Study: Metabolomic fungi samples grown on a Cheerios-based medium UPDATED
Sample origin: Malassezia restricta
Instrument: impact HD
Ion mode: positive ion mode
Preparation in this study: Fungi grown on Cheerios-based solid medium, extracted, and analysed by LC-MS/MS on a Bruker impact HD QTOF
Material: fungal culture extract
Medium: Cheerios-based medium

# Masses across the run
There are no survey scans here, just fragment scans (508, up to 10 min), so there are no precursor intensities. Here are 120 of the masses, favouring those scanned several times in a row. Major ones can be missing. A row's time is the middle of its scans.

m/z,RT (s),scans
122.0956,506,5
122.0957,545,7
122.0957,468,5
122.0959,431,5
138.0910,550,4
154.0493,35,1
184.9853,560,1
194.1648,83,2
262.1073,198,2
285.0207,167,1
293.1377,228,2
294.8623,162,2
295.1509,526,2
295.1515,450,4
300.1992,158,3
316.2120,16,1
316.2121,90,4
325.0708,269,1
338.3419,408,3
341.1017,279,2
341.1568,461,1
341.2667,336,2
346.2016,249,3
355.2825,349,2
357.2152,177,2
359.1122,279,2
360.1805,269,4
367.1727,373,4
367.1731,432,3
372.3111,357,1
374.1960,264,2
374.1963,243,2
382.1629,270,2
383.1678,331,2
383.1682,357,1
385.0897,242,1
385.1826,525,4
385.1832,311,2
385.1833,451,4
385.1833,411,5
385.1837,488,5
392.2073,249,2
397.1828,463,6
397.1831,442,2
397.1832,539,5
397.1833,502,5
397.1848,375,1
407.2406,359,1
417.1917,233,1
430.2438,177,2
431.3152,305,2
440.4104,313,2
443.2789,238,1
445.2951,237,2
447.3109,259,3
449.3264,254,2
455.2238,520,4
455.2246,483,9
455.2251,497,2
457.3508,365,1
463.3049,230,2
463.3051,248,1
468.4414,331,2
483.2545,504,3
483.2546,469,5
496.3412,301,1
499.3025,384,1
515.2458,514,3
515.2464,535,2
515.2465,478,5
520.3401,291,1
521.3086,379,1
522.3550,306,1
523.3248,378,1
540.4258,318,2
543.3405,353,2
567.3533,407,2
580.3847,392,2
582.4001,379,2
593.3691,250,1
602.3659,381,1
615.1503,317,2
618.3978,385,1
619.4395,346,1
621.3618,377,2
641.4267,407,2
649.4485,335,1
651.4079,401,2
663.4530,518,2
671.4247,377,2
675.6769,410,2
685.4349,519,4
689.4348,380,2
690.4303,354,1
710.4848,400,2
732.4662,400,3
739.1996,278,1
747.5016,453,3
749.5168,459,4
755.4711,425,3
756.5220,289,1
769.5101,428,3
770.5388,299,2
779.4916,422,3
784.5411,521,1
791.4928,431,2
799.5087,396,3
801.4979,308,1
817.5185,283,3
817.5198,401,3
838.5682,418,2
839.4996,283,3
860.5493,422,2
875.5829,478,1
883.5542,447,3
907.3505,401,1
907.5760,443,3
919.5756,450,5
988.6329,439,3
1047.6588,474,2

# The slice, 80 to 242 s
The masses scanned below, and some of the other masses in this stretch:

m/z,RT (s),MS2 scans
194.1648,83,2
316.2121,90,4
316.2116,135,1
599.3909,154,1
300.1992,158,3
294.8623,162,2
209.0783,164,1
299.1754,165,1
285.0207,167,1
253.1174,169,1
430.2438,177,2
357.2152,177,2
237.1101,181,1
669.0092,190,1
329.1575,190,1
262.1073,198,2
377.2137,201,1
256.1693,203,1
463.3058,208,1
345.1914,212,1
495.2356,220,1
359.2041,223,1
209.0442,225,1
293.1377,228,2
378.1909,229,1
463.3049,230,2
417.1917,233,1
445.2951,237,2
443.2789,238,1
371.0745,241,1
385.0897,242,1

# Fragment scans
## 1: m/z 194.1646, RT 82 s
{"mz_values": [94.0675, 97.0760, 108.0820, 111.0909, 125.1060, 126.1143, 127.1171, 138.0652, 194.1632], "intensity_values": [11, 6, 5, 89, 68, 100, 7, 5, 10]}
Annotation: Ion formula C11H20N3+; adduct and structure open. Estimated probability 0.99.
Fragment ions:
  97.0760 = C5H9N2+ loss of C6H11N
  111.0909 = C6H11N2+ loss of C5H9N
  125.1060 = C7H13N2+ loss of C4H7N
  194.1632 = C11H20N3+ precursor

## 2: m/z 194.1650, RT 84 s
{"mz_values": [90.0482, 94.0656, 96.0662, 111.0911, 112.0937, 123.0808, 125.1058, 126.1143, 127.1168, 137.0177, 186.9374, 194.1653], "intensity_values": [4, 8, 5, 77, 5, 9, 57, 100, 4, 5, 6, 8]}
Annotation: Ion formula C11H20N3+; adduct and structure open. Estimated probability 0.99.
Fragment ions:
  94.0656 = C6H8N+ loss of C5H12N2
  111.0911 = C6H11N2+ loss of C5H9N
  125.1058 = C7H13N2+ loss of C4H7N
  194.1653 = C11H20N3+ precursor

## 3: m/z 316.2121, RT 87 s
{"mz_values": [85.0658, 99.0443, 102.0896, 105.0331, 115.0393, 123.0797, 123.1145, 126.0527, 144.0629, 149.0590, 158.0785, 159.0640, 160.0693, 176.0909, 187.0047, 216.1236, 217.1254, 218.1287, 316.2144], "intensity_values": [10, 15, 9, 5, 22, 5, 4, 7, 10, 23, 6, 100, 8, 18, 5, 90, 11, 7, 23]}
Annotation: C16H30NO5+; most likely C16H29NO5 as [M+H]+. No structure assigned. Estimated probability 0.95.
Ranked candidates for C16H29NO5 [M+H]+:
  COC(=O)CCC(=O)OCCN1C(C)(C)CC(O)CC1(C)C (62%)
  C=C(CC(=O)OC)OOCCN1C(C)(C)CC(O)CC1(C)C (6%)
  COC(=O)CCC(=O)OCCN1C(C)(C)CCC(O)C1(C)C (3%)
  something else (29%)
Fragment ions:
  85.0658 = C5H9O+
  99.0443 = C5H7O2+
  105.0331 = C7H5O+
  115.0393 = C5H7O3+
  149.0590 = C9H9O2+
  159.0640 = C7H11O4+ loss of C9H19NO
  176.0909 = C7H14NO4+ loss of C9H16O
  216.1236 = C10H18NO4+ loss of C6H12O
  316.2144 = C16H30NO5+ precursor

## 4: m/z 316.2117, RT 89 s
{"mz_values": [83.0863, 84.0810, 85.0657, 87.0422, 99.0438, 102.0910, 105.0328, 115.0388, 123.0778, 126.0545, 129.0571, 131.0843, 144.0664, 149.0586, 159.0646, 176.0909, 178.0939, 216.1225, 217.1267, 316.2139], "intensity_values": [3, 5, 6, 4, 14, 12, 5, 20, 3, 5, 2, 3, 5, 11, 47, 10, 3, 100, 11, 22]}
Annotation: C16H30NO5+; most likely C16H29NO5 as [M+H]+. No structure assigned. Estimated probability 0.97.
Ranked candidates for C16H29NO5 [M+H]+:
  COC(=O)CCC(=O)OCCN1C(C)(C)CC(O)CC1(C)C (63%)
  C=C(CC(=O)OC)OOCCN1C(C)(C)CC(O)CC1(C)C (6%)
  COC(=O)CCC(=O)OCCN1C(C)(C)CCC(O)C1(C)C (3%)
  something else (28%)
Fragment ions:
  84.0810 = C5H10N+
  85.0657 = C5H9O+
  99.0438 = C5H7O2+
  102.0910 = C5H12NO+
  105.0328 = C7H5O+
  115.0388 = C5H7O3+
  126.0545 = C6H8NO2+ loss of C10H22O3
  144.0664 = C6H10NO3+ loss of C10H20O2
  149.0586 = C9H9O2+
  159.0646 = C7H11O4+ loss of C9H19NO
  176.0909 = C7H14NO4+ loss of C9H16O
  216.1225 = C10H18NO4+ loss of C6H12O
  316.2139 = C16H30NO5+ precursor

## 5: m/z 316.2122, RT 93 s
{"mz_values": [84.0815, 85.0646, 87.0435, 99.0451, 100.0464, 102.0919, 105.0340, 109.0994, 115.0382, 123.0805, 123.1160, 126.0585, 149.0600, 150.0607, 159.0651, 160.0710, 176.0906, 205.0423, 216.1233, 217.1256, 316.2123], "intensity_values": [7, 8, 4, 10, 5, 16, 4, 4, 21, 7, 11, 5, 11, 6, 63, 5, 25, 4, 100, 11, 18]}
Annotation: C16H30NO5+; most likely C16H29NO5 as [M+H]+. No structure assigned. Estimated probability 0.96.
Ranked candidates for C16H29NO5 [M+H]+:
  COC(=O)CCC(=O)OCCN1C(C)(C)CC(O)CC1(C)C (63%)
  C=C(CC(=O)OC)OOCCN1C(C)(C)CC(O)CC1(C)C (6%)
  COC(=O)CCC(=O)OCCN1C(C)(C)CCC(O)C1(C)C (3%)
  something else (28%)
Fragment ions:
  84.0815 = C5H10N+
  85.0646 = C5H9O+
  102.0919 = C5H12NO+
  105.0340 = C7H5O+
  115.0382 = C5H7O3+
  123.1160 = C9H15+ loss of C7H15NO5
  149.0600 = C9H9O2+
  159.0651 = C7H11O4+ loss of C9H19NO
  176.0906 = C7H14NO4+ loss of C9H16O
  216.1233 = C10H18NO4+ loss of C6H12O
  316.2123 = C16H30NO5+ precursor

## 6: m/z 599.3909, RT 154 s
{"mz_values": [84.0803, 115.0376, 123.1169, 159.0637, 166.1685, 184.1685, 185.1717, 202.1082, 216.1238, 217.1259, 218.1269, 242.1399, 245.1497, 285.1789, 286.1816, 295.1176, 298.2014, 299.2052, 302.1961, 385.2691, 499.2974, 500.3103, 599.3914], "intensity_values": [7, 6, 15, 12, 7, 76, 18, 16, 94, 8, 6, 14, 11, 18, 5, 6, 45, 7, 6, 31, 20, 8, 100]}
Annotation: Small ions: 123.1169 C9H15+, 84.0803 C5H10N+. Ranked ion formulas (unconfirmed): C31H55N2O9+, score 0.08. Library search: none.

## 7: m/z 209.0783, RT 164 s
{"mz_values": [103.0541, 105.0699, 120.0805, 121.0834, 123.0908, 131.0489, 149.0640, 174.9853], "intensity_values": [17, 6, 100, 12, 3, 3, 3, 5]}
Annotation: No confident formula. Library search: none.

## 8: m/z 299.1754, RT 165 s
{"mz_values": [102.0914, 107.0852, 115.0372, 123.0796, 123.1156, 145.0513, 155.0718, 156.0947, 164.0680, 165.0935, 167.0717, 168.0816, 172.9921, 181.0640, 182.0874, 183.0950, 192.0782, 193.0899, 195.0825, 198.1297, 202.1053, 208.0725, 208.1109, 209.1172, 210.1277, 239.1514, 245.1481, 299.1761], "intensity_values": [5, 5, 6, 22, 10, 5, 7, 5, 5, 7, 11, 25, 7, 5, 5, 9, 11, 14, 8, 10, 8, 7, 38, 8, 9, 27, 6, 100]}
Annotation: Ion formula C18H23N2O2+; adduct and structure open. Estimated probability 0.98. Class: Ergoline and derivatives.
Fragment ions:
  102.0914 = C5H12NO+ loss of C13H11NO
  107.0852 = C8H11+ loss of C10H12N2O2
  123.1156 = C9H15+ loss of C9H8N2O2
  145.0513 = C9H7NO+•
  155.0718 = C11H9N+•
  167.0717 = C12H9N+•
  168.0816 = C12H10N+ loss of C6H13NO2
  181.0640 = C13H9O+ loss of C5H14N2O
  208.1109 = C15H14N+ loss of C3H9NO2
  210.1277 = C15H16N+ loss of C3H7NO2
  299.1761 = C18H23N2O2+ precursor

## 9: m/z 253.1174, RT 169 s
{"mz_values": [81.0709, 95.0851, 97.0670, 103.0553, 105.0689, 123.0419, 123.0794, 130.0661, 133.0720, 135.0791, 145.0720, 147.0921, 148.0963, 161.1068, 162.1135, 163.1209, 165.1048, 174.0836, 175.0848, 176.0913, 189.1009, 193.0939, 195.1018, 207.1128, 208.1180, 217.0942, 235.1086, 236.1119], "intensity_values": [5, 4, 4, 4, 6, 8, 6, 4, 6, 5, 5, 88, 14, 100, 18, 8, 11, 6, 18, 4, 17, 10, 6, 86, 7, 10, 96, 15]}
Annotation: C12H17N2O4+; most likely C12H16N2O4 as [M+H]+. No structure assigned. Estimated probability 0.99. Class: Diazines.
Ranked candidates for C12H16N2O4 [M+H]+:
  3-ethyl-2,5-pyrazinedipropanoic acid, CCc1nc(CCC(=O)O)cnc1CCC(=O)O (43%)
  Cc1nc(CCC(=O)O)c(C)nc1CCC(=O)O (11%)
  O=C(O)CCCc1cnc(CCCC(=O)O)cn1 (in silico) (3%)
  something else (43%)
Fragment ions:
  81.0709 = C6H9+ loss of C6H8N2O4
  95.0851 = C7H11+ loss of C5H6N2O4
  105.0689 = C8H9+ loss of C4H8N2O4
  130.0661 = C9H8N+ loss of C3H9NO4
  135.0791 = C9H11O+ loss of C3H6N2O3
  147.0921 = C9H11N2+ loss of C3H6O4
  161.1068 = C10H13N2+ loss of C2H4O4
  162.1135 = C10H14N2+•
  176.0913 = C7H14NO4+ loss of C5H3N
  189.1009 = C11H13N2O+ loss of CH2O2 + H2O
  195.1018 = C11H15O3+ loss of CH2N2O
  207.1128 = C11H15N2O2+ loss of CH2O2
  235.1086 = C12H15N2O3+ loss of H2O

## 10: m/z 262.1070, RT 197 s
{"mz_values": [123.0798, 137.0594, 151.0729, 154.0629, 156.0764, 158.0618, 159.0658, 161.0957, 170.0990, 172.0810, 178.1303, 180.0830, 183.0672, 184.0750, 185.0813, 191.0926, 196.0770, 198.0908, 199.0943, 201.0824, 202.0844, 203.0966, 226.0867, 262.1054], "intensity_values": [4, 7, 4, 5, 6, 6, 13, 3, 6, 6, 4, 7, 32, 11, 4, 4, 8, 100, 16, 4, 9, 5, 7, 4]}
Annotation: C14H16NO4+; most likely C14H15NO4 as [M+H]+. No structure assigned. Estimated probability 0.82.
Fragment ions:
  159.0658 = C7H11O4+ loss of C7H5N
  183.0672 = C12H9NO+•
  184.0750 = C12H10NO+ loss of C2H6O3
  198.0908 = C13H12NO+ loss of CH2O2 + H2O
  202.0844 = C12H12NO2+ loss of C2H4O2
  226.0867 = C14H12NO2+ loss of 2 H2O
  262.1054 = C14H16NO4+ precursor

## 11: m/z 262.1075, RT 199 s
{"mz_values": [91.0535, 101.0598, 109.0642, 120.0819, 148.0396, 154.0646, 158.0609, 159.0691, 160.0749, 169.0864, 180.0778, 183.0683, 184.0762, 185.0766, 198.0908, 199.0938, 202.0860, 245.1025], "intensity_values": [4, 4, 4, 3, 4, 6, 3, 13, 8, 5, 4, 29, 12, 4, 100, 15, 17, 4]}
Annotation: C14H16NO4+; most likely C14H15NO4 as [M+H]+. No structure assigned. Estimated probability 0.84.
Fragment ions:
  91.0535 = C7H7+ loss of C7H9NO4
  154.0646 = C11H8N+ loss of C3H8O4
  160.0749 = C10H10NO+ loss of C4H6O3
  169.0864 = C9H13O3+ loss of C5H3NO
  183.0683 = C12H9NO+•
  184.0762 = C12H10NO+ loss of C2H6O3
  198.0908 = C13H12NO+ loss of CH2O2 + H2O
  202.0860 = C12H12NO2+ loss of C2H4O2

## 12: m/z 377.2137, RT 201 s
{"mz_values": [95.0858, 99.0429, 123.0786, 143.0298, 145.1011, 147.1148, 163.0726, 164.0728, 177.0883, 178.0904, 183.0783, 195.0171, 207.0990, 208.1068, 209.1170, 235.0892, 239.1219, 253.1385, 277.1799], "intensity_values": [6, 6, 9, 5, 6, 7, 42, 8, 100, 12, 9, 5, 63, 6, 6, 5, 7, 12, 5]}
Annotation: Level 3: C14H28N6O6 | [M+H]+ | COCN(CO)c1nc(N(COC)COC)nc(N(COC)COC)n1 or isomer.
Fragment ions:
  95.0858 = C7H11+
  99.0429 = C5H7O2+
  163.0726 = C6H7N6+
  177.0883 = C7H9N6+
  207.0990 = C8H11N6O+
  253.1385 = C9H21N2O6+ loss of C5H8N4

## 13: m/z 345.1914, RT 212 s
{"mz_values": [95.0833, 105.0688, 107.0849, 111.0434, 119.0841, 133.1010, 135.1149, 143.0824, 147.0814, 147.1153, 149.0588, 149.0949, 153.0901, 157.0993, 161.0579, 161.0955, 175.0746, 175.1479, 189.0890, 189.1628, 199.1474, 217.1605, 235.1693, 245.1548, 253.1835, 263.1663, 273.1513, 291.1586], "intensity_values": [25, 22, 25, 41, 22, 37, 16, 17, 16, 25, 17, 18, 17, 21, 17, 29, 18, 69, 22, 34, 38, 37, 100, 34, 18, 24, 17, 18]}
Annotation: C17H29O7+; most likely C17H28O7 as [M+H]+. No structure assigned. Estimated probability 0.95.
Ranked candidates for C17H28O7 [M+H]+:
  3-hydroxytetradec-13-ene-1,3,4-tricarboxylic acid, C=CCCCCCCCCC(C(=O)O)C(O)(CCC(=O)O)C(=O)O (10%)
  O=C1CCC(C(=O)O)(C(CCCCCCCCCCO)C(=O)O)O1 (6%)
  O=C(O)CCCCCCCCCCC(=O)CC(CC(=O)O)C(=O)O (in silico) (3%)
  something else (81%)
Fragment ions:
  105.0688 = C8H9+
  107.0849 = C8H11+
  111.0434 = C6H7O2+
  119.0841 = C9H11+
  133.1010 = C10H13+
  147.1153 = C11H15+ loss of C6H14O7
  149.0588 = C9H9O2+
  149.0949 = C10H13O+ loss of C7H16O6
  153.0901 = C9H13O2+ loss of C8H16O5
  161.0955 = C11H13O+
  175.0746 = C11H11O2+
  175.1479 = C13H19+ loss of C4H10O7
  189.1628 = C14H21+ loss of C3H8O7
  199.1474 = C15H19+
  235.1693 = C15H23O2+ loss of C2H6O5
  245.1548 = C16H21O2+
  291.1586 = C17H23O4+ loss of 3 H2O

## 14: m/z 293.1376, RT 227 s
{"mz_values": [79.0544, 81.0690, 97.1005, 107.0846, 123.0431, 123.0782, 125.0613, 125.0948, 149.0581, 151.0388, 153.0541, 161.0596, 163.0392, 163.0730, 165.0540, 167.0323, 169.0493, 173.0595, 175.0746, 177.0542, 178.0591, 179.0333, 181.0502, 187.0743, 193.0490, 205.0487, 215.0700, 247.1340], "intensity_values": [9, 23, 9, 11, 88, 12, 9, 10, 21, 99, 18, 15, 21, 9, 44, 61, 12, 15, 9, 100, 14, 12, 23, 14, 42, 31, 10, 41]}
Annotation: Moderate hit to curvularin, O1C(=O)Cc2cc(O)cc(O)c2C(=O)CCCCCC1C; C16H20O5 as [M+H]+. The formula is firmer than the structure. Belongs to Macrolides and analogues.
Fragment ions:
  79.0544 = C6H7+
  81.0690 = C6H9+
  107.0846 = C8H11+ loss of C8H10O5
  125.0948 = C8H13O+ loss of C8H8O4
  151.0388 = C8H7O3+ loss of C8H14O2
  153.0541 = C8H9O3+ loss of C8H12O2
  161.0596 = C10H9O2+ loss of C6H12O3
  163.0392 = C9H7O3+ loss of C7H14O2
  165.0540 = C9H9O3+ loss of C7H12O2
  167.0323 = C8H7O4+ loss of C8H14O
  169.0493 = C8H9O4+ loss of C8H12O
  173.0595 = C11H9O2+ loss of C5H12O3
  177.0542 = C10H9O3+ loss of C6H12O2
  179.0333 = C9H7O4+ loss of C7H14O
  181.0502 = C9H9O4+ loss of C7H12O
  187.0743 = C12H11O2+ loss of C4H10O3
  193.0490 = C10H9O4+ loss of C6H12O
  205.0487 = C11H9O4+ loss of C5H12O
  247.1340 = C15H19O3+ loss of CH2O2

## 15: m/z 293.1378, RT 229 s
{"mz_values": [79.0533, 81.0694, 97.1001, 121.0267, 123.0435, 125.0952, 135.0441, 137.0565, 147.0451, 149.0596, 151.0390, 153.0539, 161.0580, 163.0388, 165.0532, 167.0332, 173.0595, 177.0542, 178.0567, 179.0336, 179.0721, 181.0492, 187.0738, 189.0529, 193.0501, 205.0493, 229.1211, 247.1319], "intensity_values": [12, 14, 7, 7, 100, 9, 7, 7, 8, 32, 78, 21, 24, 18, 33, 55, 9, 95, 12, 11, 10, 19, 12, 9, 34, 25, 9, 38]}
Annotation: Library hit: curvularin; C16H20O5; [M+H]+; CC1CCCCCC(=O)c2c(O)cc(O)cc2CC(=O)O1. No standard was run, so an isomer is possible. Class: Macrolides and analogues.
Fragment ions:
  79.0533 = C6H7+
  81.0694 = C6H9+
  125.0952 = C8H13O+ loss of C8H8O4
  135.0441 = C8H7O2+ loss of C8H14O3
  149.0596 = C9H9O2+ loss of C7H12O3
  151.0390 = C8H7O3+ loss of C8H14O2
  153.0539 = C8H9O3+ loss of C8H12O2
  163.0388 = C9H7O3+ loss of C7H14O2
  165.0532 = C9H9O3+ loss of C7H12O2
  167.0332 = C8H7O4+ loss of C8H14O
  173.0595 = C11H9O2+ loss of C5H12O3
  177.0542 = C10H9O3+ loss of C6H12O2
  179.0336 = C9H7O4+ loss of C7H14O
  181.0492 = C9H9O4+ loss of C7H12O
  187.0738 = C12H11O2+ loss of C4H10O3
  193.0501 = C10H9O4+ loss of C6H12O
  205.0493 = C11H9O4+ loss of C5H12O
  229.1211 = C15H17O2+ loss of CH2O2 + H2O
  247.1319 = C15H19O3+ loss of CH2O2

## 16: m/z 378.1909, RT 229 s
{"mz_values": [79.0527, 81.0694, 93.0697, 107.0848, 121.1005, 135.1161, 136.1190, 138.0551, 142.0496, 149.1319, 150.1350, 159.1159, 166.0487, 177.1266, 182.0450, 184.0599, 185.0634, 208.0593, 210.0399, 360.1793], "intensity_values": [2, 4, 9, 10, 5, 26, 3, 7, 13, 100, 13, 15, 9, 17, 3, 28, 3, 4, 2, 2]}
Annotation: C20H28NO6+; most likely C20H27NO6 as [M+H]+. No structure assigned. Estimated probability 0.78.
Fragment ions:
  81.0694 = C6H9+
  93.0697 = C7H9+
  107.0848 = C8H11+
  121.1005 = C9H13+
  135.1161 = C10H15+
  138.0551 = C7H8NO2+
  142.0496 = C6H8NO3+
  149.1319 = C11H17+
  159.1159 = C12H15+
  166.0487 = C8H8NO3+
  177.1266 = C12H17O+
  184.0599 = C8H10NO4+ loss of C12H18O2
  208.0593 = C10H10NO4+ loss of C10H18O2

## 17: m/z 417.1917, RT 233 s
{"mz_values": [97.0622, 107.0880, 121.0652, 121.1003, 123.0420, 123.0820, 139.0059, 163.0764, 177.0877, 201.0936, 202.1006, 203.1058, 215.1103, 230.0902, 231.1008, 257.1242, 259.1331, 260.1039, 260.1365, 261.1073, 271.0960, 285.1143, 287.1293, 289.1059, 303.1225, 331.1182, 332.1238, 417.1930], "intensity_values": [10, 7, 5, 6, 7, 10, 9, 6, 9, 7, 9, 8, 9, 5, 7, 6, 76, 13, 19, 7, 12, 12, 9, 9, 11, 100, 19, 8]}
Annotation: Small ions: 121.0652 C8H9O+. No confident formula. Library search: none.

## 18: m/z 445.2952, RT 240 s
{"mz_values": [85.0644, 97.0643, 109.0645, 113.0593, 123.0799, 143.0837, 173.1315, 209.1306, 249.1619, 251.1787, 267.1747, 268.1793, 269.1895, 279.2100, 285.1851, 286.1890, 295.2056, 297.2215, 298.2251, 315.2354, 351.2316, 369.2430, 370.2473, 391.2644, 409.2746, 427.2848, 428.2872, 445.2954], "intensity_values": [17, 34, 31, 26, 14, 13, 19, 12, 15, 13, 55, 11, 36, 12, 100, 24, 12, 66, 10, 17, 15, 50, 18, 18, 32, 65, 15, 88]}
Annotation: Ion formula C27H41O5+; adduct and structure open. Estimated probability 1.00.
Fragment ions:
  85.0644 = C5H9O+
  97.0643 = C6H9O+
  109.0645 = C7H9O+
  113.0593 = C6H9O2+
  173.1315 = C13H17+
  209.1306 = C16H17+
  251.1787 = C19H23+ loss of C8H18O5
  267.1747 = C19H23O+ loss of C8H18O4
  269.1895 = C19H25O+ loss of C8H16O4
  279.2100 = C21H27+ loss of C6H14O5
  285.1851 = C19H25O2+ loss of C8H16O3
  295.2056 = C21H27O+ loss of C6H14O4
  297.2215 = C21H29O+ loss of C6H12O4
  351.2316 = C24H31O2+
  369.2430 = C24H33O3+ loss of C3H8O2
  391.2644 = C27H35O2+ loss of 3 H2O
  409.2746 = C27H37O3+ loss of 2 H2O
  427.2848 = C27H39O4+ loss of H2O
  445.2954 = C27H41O5+ precursor

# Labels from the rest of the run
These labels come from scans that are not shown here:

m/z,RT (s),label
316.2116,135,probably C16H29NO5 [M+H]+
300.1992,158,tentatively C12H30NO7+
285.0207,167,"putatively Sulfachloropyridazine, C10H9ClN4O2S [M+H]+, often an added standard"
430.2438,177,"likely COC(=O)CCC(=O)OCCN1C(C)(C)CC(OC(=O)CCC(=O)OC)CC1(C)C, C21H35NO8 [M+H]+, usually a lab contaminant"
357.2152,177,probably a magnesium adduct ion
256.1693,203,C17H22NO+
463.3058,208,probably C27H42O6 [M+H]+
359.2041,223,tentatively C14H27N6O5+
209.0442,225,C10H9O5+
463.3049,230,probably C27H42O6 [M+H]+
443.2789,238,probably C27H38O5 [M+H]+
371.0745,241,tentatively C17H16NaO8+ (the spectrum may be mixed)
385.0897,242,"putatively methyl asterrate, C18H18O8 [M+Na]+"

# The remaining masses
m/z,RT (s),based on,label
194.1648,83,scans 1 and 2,C11H20N3+
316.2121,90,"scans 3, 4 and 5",probably C16H29NO5 [M+H]+
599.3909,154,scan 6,unassigned
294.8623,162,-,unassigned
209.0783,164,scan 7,unassigned
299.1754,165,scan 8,C18H23N2O2+
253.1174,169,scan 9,probably C12H16N2O4 [M+H]+
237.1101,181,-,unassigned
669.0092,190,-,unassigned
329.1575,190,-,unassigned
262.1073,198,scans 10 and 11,probably C14H15NO4 [M+H]+
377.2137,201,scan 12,"tentatively COCN(CO)c1nc(N(COC)COC)nc(N(COC)COC)n1 or an isomer, C14H28N6O6 [M+H]+, usually a lab contaminant"
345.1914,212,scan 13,probably C17H28O7 [M+H]+
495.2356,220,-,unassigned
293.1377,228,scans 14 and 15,"putatively curvularin, C16H20O5 [M+H]+"
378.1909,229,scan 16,probably C20H27NO6 [M+H]+
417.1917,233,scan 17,unassigned
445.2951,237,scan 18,C27H41O5+